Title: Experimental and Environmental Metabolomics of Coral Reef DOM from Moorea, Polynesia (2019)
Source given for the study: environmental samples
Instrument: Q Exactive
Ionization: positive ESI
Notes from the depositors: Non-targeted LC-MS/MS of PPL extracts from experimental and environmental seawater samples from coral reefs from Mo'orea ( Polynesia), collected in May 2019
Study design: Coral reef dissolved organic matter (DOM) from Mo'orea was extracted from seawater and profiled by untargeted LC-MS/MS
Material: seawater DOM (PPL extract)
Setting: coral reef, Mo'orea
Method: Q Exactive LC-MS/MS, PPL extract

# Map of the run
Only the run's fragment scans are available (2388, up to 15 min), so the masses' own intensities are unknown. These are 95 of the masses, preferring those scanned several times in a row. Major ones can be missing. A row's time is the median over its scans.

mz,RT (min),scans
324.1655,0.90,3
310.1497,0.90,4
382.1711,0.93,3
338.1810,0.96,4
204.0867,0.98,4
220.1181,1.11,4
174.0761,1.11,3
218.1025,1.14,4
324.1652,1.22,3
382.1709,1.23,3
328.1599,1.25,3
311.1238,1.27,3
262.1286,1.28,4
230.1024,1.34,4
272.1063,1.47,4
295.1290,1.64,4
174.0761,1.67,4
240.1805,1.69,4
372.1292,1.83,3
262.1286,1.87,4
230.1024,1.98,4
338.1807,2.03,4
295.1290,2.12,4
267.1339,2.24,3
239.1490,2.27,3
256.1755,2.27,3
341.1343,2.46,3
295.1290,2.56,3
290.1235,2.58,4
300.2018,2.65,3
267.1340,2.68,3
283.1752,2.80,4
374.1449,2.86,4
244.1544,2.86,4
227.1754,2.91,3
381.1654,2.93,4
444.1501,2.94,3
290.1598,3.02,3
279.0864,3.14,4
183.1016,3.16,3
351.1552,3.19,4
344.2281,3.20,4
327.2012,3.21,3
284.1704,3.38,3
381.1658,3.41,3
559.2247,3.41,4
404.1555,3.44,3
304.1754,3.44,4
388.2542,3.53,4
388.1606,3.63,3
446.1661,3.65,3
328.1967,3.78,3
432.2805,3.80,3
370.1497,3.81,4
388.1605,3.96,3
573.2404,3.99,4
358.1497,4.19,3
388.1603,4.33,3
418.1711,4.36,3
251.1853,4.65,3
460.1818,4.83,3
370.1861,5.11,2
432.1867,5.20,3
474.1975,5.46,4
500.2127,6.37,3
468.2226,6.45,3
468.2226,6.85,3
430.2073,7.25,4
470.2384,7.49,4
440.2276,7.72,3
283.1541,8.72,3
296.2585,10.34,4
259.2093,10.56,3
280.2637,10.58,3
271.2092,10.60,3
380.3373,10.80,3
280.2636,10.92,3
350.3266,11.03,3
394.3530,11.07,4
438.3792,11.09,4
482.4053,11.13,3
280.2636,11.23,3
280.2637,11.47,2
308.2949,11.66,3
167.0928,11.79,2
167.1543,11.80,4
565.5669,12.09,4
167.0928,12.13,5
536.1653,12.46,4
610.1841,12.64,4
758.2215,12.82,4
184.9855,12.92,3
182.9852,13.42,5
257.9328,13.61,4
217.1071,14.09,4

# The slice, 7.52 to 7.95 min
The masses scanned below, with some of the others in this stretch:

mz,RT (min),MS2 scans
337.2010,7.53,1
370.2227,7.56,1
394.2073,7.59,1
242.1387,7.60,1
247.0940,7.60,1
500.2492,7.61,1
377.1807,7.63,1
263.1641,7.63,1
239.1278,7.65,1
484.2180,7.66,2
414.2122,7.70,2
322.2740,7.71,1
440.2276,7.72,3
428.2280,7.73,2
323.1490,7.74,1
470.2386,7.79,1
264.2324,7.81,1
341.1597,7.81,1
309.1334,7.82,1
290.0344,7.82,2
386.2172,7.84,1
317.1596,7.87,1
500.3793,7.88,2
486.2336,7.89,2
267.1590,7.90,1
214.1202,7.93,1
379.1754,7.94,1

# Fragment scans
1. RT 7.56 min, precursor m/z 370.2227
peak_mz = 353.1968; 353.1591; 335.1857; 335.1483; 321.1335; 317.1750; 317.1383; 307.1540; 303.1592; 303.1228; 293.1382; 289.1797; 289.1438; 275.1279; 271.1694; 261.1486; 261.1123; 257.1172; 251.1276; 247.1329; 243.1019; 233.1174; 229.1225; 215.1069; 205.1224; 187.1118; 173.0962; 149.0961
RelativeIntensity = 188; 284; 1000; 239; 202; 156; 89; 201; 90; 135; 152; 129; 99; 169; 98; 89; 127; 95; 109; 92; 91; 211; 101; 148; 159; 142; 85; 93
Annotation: Ion C19H32NO6+, likely [M+NH4]+ of C19H28O6; structure open.
Peak assignments: 149.0961 = C10H13O+ | 173.0962 = C12H13O+ | 187.1118 = C13H15O+ | 205.1224 = C13H17O2+ | 251.1276 = C14H19O4+ | 257.1172 = C16H17O3+ | 261.1486 = C16H21O3+ | 271.1694 = C18H23O2+ | 275.1279 = C16H19O4+ | 289.1438 = C17H21O4+ | 289.1797 = C18H25O3+ | 293.1382 = C16H21O5+ | 303.1592 = C18H23O4+ | 307.1540 = C17H23O5+ | 317.1750 = C19H25O4+ loss of 2 H2O + NH3 | 335.1857 = C19H27O5+ loss of H2O + NH3 | 353.1968 = C19H29O6+ loss of NH3

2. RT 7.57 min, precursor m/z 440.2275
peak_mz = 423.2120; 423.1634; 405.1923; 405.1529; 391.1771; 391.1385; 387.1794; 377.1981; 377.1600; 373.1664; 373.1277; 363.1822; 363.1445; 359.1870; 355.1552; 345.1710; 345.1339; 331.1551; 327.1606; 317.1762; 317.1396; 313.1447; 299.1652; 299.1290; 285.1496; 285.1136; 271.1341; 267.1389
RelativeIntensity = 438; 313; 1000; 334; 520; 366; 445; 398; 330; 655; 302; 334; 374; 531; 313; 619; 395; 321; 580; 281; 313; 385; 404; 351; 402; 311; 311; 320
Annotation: Ion C22H34NO8+, likely [M+NH4]+ of C22H30O8; structure open.

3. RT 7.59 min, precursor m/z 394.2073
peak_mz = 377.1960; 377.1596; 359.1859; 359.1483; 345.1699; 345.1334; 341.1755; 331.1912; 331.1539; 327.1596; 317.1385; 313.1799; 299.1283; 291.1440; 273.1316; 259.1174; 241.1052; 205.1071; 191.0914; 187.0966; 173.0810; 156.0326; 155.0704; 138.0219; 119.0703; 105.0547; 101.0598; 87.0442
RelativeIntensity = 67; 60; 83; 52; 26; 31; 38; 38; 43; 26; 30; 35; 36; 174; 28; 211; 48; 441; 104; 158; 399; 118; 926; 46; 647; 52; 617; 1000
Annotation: Ion C17H32NO9+, likely [M+NH4]+ of C17H28O9; structure open. Class: Carboxylic acids and derivatives.
Peak assignments: 87.0442 = C4H7O2+ | 101.0598 = C5H9O2+ | 105.0547 = C4H9O3+ | 119.0703 = C5H11O3+ | 155.0704 = C8H11O3+ | 173.0810 = C8H13O4+ | 187.0966 = C9H15O4+ | 191.0914 = C8H15O5+ | 205.1071 = C9H17O5+ | 259.1174 = C12H19O6+ | 291.1440 = C13H23O7+

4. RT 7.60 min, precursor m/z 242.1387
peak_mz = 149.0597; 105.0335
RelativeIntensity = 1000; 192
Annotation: Tentatively 2-(2-methoxyethoxy)ethyl benzoate, COCCOCCOC(=O)c1ccccc1 (C12H16O4, [M+NH4]+). Class: Benzene and substituted derivatives.
Structure candidates for C12H16O4 [M+NH4]+, most likely first: 2-(2-methoxyethoxy)ethyl benzoate, COCCOCCOC(=O)c1ccccc1 69% | none of these 31%
Peak assignments: 105.0335 = C7H5O+ | 149.0597 = C9H9O2+

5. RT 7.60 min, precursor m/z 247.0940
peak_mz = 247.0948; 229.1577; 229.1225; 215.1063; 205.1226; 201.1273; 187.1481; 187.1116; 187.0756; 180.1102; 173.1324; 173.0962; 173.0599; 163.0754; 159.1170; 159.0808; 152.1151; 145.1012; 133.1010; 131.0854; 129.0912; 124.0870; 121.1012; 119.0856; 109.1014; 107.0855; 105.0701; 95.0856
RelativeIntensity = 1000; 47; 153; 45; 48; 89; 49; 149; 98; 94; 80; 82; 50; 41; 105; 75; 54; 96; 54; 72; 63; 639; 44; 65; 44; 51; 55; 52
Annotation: Comes out with scan 4, and together they fit one molecule, C12H16O4, as [M+NH4]+ there and [M+Na]+ here. So this ion is probably C12H16NaO4+.

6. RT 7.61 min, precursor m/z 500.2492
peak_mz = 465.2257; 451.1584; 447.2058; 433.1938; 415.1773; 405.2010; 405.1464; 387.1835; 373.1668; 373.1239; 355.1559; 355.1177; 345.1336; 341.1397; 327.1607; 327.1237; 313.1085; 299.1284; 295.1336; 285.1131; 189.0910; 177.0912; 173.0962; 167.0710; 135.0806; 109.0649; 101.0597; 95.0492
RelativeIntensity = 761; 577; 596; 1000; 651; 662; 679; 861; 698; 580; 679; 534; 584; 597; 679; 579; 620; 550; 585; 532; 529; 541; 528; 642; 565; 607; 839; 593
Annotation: The ion is C24H38NO10+.

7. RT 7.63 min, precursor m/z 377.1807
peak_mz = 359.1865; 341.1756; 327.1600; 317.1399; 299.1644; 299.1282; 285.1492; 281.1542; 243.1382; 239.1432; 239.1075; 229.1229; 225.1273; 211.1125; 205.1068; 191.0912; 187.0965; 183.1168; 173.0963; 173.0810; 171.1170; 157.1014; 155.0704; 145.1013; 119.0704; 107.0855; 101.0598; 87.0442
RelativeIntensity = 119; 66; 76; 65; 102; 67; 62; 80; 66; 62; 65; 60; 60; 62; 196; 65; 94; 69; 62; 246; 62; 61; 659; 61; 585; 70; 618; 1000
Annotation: Comes out with scan 3, and the two masses fit one molecule, C17H28O9, as [M+NH4]+ there and [M+H]+ here. That would make the ion C17H29O9+.
Peak assignments: 87.0442 = C4H7O2+ | 101.0598 = C5H9O2+ | 107.0855 = C8H11+ | 119.0704 = C5H11O3+ | 145.1013 = C11H13+ | 155.0704 = C8H11O3+ | 157.1014 = C12H13+ | 171.1170 = C13H15+ | 173.0810 = C8H13O4+ | 173.0963 = C12H13O+ | 183.1168 = C14H15+ | 187.0965 = C9H15O4+ | 191.0912 = C8H15O5+ | 205.1068 = C9H17O5+ | 211.1125 = C15H15O+ | 225.1273 = C16H17O+ | 229.1229 = C15H17O2+ | 243.1382 = C16H19O2+

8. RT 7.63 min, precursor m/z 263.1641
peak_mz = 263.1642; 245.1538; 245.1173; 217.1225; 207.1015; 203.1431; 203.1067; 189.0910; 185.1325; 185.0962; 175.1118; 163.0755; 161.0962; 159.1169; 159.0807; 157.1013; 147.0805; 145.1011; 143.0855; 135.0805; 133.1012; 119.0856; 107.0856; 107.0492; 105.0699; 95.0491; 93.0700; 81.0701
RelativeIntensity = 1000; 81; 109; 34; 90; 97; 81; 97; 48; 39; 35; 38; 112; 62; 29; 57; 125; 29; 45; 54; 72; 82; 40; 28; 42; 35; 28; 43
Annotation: The ion is C16H23O3+.
Peak assignments: 81.0701 = C6H9+ | 93.0700 = C7H9+ | 95.0491 = C6H7O+ | 105.0699 = C8H9+ | 107.0492 = C7H7O+ | 107.0856 = C8H11+ | 119.0856 = C9H11+ | 133.1012 = C10H13+ | 135.0805 = C9H11O+ | 143.0855 = C11H11+ | 145.1011 = C11H13+ | 147.0805 = C10H11O+ | 157.1013 = C12H13+ | 159.0807 = C11H11O+ | 159.1169 = C12H15+ | 161.0962 = C11H13O+ | 163.0755 = C10H11O2+ | 175.1118 = C12H15O+ loss of C4H8O2 | 185.0962 = C13H13O+ | 185.1325 = C14H17+ loss of C2H6O3 | 189.0910 = C12H13O2+ loss of C4H10O | 203.1067 = C13H15O2+ loss of C3H8O | 203.1431 = C14H19O+ loss of C2H4O2 | 207.1015 = C12H15O3+ loss of C4H8 | 217.1225 = C14H17O2+ loss of C2H6O | 245.1538 = C16H21O2+ loss of H2O | 263.1642 = C16H23O3+ (precursor)

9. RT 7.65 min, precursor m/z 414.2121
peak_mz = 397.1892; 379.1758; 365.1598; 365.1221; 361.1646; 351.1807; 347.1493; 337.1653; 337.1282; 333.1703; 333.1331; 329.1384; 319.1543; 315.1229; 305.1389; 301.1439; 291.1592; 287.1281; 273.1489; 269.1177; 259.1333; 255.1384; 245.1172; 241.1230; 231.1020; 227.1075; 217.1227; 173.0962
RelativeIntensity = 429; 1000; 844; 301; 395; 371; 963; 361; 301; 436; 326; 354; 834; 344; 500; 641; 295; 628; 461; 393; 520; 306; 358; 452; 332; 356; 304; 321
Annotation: Ion C20H32NO8+, likely [M+NH4]+ of C20H28O8; structure open.
Peak assignments: 173.0962 = C12H13O+ | 217.1227 = C14H17O2+ | 227.1075 = C15H15O2+ | 255.1384 = C17H19O2+ | 269.1177 = C17H17O3+ | 273.1489 = C17H21O3+ | 287.1281 = C17H19O4+ | 291.1592 = C17H23O4+ | 301.1439 = C18H21O4+ | 305.1389 = C17H21O5+ | 315.1229 = C18H19O5+ | 319.1543 = C18H23O5+ | 329.1384 = C19H21O5+ | 333.1331 = C18H21O6+ | 333.1703 = C19H25O5+ | 337.1282 = C17H21O7+ | 337.1653 = C18H25O6+ loss of C2H7NO2 | 347.1493 = C19H23O6+ | 351.1807 = C19H27O6+ loss of CH5NO2 | 361.1646 = C20H25O6+ loss of 2 H2O + NH3 | 365.1598 = C19H25O7+ | 379.1758 = C20H27O7+ loss of H2O + NH3

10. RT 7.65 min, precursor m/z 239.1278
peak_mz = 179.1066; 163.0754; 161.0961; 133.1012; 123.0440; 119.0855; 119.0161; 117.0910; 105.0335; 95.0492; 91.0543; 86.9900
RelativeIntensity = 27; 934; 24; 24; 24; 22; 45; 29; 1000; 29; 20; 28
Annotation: Ion C13H19O4+, likely [M+H]+ of C13H18O4; structure open. Class: Benzene and substituted derivatives.
Peak assignments: 105.0335 = C7H5O+ | 163.0754 = C10H11O2+ loss of C3H8O2

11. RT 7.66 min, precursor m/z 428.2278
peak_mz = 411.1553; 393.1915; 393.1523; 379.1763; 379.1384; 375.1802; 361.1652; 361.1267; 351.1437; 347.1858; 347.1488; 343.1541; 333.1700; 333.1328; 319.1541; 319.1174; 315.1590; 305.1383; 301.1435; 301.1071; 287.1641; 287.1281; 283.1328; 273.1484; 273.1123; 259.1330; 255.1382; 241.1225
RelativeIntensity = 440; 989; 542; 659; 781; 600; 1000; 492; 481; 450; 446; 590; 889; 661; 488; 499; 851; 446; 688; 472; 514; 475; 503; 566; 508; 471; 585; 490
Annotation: Ion C21H34NO8+, likely [M+NH4]+ of C21H30O8; structure open.
Peak assignments: 283.1328 = C18H19O3+ | 287.1641 = C18H23O3+ | 301.1435 = C18H21O4+ | 315.1590 = C19H23O4+ | 319.1541 = C18H23O5+ | 333.1328 = C18H21O6+ | 333.1700 = C19H25O5+ | 343.1541 = C20H23O5+ | 347.1488 = C19H23O6+ | 347.1858 = C20H27O5+ | 351.1437 = C18H23O7+ | 361.1652 = C20H25O6+ | 375.1802 = C21H27O6+ loss of 2 H2O + NH3 | 379.1763 = C20H27O7+ | 393.1915 = C21H29O7+ loss of H2O + NH3

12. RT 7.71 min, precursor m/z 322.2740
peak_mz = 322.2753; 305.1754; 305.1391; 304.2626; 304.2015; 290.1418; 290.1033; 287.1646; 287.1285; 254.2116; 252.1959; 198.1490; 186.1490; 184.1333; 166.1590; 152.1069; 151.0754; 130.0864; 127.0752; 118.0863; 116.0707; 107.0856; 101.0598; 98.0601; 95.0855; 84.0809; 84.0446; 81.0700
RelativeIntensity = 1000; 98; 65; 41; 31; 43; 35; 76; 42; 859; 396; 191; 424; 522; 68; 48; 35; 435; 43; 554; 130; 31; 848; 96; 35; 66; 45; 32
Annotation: Ion C20H36NO2+, likely [M+H]+ of C20H35NO2; structure open.
Peak assignments: 84.0446 = C4H6NO+ | 84.0809 = C5H10N+ | 95.0855 = C7H11+ | 98.0601 = C5H8NO+ | 101.0598 = C5H9O2+ | 116.0707 = C5H10NO2+ | 118.0863 = C5H12NO2+ | 127.0752 = C7H11O2+ | 130.0864 = C6H12NO2+ | 151.0754 = C9H11O2+ | 152.1069 = C9H14NO+ | 166.1590 = C11H20N+ | 184.1333 = C10H18NO2+ | 186.1490 = C10H20NO2+ | 198.1490 = C11H20NO2+ | 252.1959 = C15H26NO2+ loss of C5H10 | 254.2116 = C15H28NO2+ loss of C5H8 | 322.2753 = C20H36NO2+ (precursor)

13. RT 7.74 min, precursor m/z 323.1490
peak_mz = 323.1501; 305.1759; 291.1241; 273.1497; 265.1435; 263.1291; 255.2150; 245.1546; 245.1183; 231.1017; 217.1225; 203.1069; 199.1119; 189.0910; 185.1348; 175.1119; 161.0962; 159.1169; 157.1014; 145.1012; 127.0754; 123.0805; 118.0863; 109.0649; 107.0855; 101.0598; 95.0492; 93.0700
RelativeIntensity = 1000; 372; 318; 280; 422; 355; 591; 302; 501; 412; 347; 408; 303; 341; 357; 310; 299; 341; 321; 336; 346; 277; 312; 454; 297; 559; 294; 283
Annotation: Ion C17H23O6+, likely [M+H]+ of C17H22O6; structure open.
Peak assignments: 93.0700 = C7H9+ | 95.0492 = C6H7O+ | 101.0598 = C5H9O2+ | 107.0855 = C8H11+ | 109.0649 = C7H9O+ | 123.0805 = C8H11O+ | 127.0754 = C7H11O2+ | 145.1012 = C11H13+ | 157.1014 = C12H13+ | 159.1169 = C12H15+ | 161.0962 = C11H13O+ | 175.1119 = C12H15O+ | 189.0910 = C12H13O2+ | 199.1119 = C14H15O+ | 203.1069 = C13H15O2+ | 217.1225 = C14H17O2+ | 231.1017 = C14H15O3+ loss of C3H8O3 | 245.1183 = C15H17O3+ loss of C2H6O3 | 245.1546 = C16H21O2+ loss of CH2O4 | 265.1435 = C15H21O4+ loss of C2H2O2 | 323.1501 = C17H23O6+ (precursor)

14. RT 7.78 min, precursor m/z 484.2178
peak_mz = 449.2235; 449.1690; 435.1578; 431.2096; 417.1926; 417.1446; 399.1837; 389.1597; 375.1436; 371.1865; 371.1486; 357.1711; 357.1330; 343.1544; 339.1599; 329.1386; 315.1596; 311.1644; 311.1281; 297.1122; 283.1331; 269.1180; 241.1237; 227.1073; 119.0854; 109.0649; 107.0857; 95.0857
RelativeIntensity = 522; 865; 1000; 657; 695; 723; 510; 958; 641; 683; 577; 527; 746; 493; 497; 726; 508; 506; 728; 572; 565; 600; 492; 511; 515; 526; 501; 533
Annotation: Ion C23H34NO10+, likely [M+NH4]+ of C23H30O10; structure open.
Peak assignments: 95.0857 = C7H11+ | 107.0857 = C8H11+ | 109.0649 = C7H9O+ | 119.0854 = C9H11+ | 227.1073 = C15H15O2+ | 311.1644 = C20H23O3+ | 315.1596 = C19H23O4+ | 339.1599 = C21H23O4+ | 343.1544 = C20H23O5+ | 357.1330 = C20H21O6+ | 371.1486 = C21H23O6+ | 371.1865 = C22H27O5+ | 375.1436 = C20H23O7+ | 389.1597 = C21H25O7+

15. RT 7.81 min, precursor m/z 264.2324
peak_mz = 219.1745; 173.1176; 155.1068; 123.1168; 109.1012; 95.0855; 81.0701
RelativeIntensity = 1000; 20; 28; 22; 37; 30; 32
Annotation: The ion is C17H30NO+. Class: Benzene and substituted derivatives.
Peak assignments: 219.1745 = C15H23O+ loss of C2H7N

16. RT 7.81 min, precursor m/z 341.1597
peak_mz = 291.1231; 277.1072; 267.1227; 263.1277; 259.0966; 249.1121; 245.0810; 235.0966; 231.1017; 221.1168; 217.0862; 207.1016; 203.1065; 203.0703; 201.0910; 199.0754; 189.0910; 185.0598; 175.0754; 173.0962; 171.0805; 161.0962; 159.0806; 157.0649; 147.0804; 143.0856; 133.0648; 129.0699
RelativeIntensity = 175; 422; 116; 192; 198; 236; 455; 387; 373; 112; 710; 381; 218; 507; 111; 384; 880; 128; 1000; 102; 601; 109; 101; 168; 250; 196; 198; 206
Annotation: The ion is C17H25O7+.
Peak assignments: 129.0699 = C10H9+ | 133.0648 = C9H9O+ | 143.0856 = C11H11+ | 147.0804 = C10H11O+ | 157.0649 = C11H9O+ | 159.0806 = C11H11O+ | 161.0962 = C11H13O+ | 171.0805 = C12H11O+ | 173.0962 = C12H13O+ | 175.0754 = C11H11O2+ | 185.0598 = C12H9O2+ | 189.0910 = C12H13O2+ | 203.1065 = C13H15O2+ | 207.1016 = C12H15O3+ | 221.1168 = C13H17O3+ | 231.1017 = C14H15O3+ | 235.0966 = C13H15O4+ | 245.0810 = C14H13O4+ | 249.1121 = C14H17O4+ loss of C3H8O3 | 259.0966 = C15H15O4+ | 263.1277 = C15H19O4+ loss of C2H6O3 | 267.1227 = C14H19O5+ loss of C3H6O2 | 277.1072 = C15H17O5+ | 291.1231 = C16H19O5+

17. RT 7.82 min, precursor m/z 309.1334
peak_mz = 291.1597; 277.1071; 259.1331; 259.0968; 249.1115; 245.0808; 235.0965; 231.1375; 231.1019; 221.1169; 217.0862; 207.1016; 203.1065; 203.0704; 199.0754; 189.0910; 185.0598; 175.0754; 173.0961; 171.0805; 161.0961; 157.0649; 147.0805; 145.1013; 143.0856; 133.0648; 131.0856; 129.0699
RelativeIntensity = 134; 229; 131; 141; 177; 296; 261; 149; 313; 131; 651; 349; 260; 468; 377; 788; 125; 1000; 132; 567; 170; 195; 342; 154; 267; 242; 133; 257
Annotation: The ion is C16H21O6+.
Peak assignments: 129.0699 = C10H9+ | 131.0856 = C10H11+ | 133.0648 = C9H9O+ | 143.0856 = C11H11+ | 145.1013 = C11H13+ | 147.0805 = C10H11O+ | 157.0649 = C11H9O+ | 161.0961 = C11H13O+ | 171.0805 = C12H11O+ | 173.0961 = C12H13O+ | 175.0754 = C11H11O2+ | 189.0910 = C12H13O2+ | 199.0754 = C13H11O2+ | 203.0704 = C12H11O3+ | 203.1065 = C13H15O2+ | 207.1016 = C12H15O3+ | 217.0862 = C13H13O3+ loss of C3H8O3 | 221.1169 = C13H17O3+ loss of C3H4O3 | 231.1019 = C14H15O3+ loss of C2H6O3 | 231.1375 = C15H19O2+ loss of CH2O4 | 235.0965 = C13H15O4+ loss of C3H6O2 | 245.0808 = C14H13O4+ | 249.1115 = C14H17O4+ loss of C2H4O2 | 259.0968 = C15H15O4+ | 277.1071 = C15H17O5+ loss of CH4O

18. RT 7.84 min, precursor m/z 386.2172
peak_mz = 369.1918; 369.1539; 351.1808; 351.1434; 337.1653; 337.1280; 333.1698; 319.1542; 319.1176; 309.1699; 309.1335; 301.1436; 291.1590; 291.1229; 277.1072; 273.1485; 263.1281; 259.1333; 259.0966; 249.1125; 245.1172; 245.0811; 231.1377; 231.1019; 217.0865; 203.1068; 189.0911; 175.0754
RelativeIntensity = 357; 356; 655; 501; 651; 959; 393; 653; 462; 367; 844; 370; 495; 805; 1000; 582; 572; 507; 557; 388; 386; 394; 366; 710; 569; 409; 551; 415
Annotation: Ion C19H32NO7+, likely [M+NH4]+ of C19H28O7; structure open.
Peak assignments: 175.0754 = C11H11O2+ | 189.0911 = C12H13O2+ | 203.1068 = C13H15O2+ | 259.1333 = C16H19O3+ | 273.1485 = C17H21O3+ | 291.1229 = C16H19O5+ | 291.1590 = C17H23O4+ | 301.1436 = C18H21O4+ | 309.1335 = C16H21O6+ | 309.1699 = C17H25O5+ loss of C2H7NO2 | 319.1542 = C18H23O5+ | 333.1698 = C19H25O5+ loss of 2 H2O + NH3 | 337.1653 = C18H25O6+ | 351.1808 = C19H27O6+ loss of H2O + NH3 | 369.1918 = C19H29O7+ loss of NH3

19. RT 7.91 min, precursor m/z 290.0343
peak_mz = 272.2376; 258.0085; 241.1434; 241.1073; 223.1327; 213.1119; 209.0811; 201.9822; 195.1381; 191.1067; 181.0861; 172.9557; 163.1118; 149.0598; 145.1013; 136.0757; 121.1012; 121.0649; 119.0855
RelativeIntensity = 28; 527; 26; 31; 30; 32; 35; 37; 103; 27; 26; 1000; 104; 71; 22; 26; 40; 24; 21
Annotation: Ion C12H14Cl2NO3+, likely [M+H]+ of C12H13Cl2NO3; structure open.
Peak assignments: 121.1012 = C9H13+ | 149.0598 = C9H9O2+ | 172.9557 = C7H3Cl2O+ | 258.0085 = C11H10Cl2NO2+ loss of CH4O

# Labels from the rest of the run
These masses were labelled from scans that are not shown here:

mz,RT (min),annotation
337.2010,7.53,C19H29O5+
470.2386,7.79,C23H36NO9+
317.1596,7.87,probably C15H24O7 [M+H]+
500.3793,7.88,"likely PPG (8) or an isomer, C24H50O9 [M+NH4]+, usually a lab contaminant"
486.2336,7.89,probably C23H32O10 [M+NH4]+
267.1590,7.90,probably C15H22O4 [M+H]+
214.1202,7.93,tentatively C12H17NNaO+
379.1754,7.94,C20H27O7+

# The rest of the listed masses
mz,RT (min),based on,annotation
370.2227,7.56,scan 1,probably C19H28O6 [M+NH4]+
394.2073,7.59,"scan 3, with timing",probably [M+NH4]+ of the molecule that gives 377.1807 (C17H28O9)
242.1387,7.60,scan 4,"tentatively 2-(2-methoxyethoxy)ethyl benzoate, C12H16O4 [M+NH4]+, usually a lab contaminant"
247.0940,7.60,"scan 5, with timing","probably [M+Na]+ of the molecule that gives 242.1387 (tentatively 2-(2-methoxyethoxy)ethyl benzoate), usually a lab contaminant"
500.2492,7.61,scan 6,probably C24H38NO10+
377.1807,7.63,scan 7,probably C17H28O9 [M+H]+
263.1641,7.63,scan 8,C16H23O3+
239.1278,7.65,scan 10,probably C13H18O4 [M+H]+
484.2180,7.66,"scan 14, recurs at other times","probably C23H30O10 [M+NH4]+ (perhaps background, or a peak's tail)"
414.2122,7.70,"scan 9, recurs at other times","probably C20H28O8 [M+NH4]+ (perhaps background, or a peak's tail)"
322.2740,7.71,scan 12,probably C20H35NO2 [M+H]+
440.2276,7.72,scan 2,probably C22H30O8 [M+NH4]+
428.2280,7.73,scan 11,probably C21H30O8 [M+NH4]+
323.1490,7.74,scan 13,probably C17H22O6 [M+H]+
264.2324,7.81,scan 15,C17H30NO+
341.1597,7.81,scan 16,C17H25O7+
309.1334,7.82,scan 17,C16H21O6+
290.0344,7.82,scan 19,probably C12H13Cl2NO3 [M+H]+
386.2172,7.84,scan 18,probably C19H28O7 [M+NH4]+

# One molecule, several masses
- At 7.60 min, 2 masses probably come from one molecule, tentatively 2-(2-methoxyethoxy)ethyl benzoate (C12H16O4), usually a lab contaminant: 242.1387 [M+NH4]+ and 247.0940 [M+Na]+.
- At 7.63 min, 2 masses probably come from one molecule, C17H28O9: 377.1807 [M+H]+ and 394.2073 [M+NH4]+.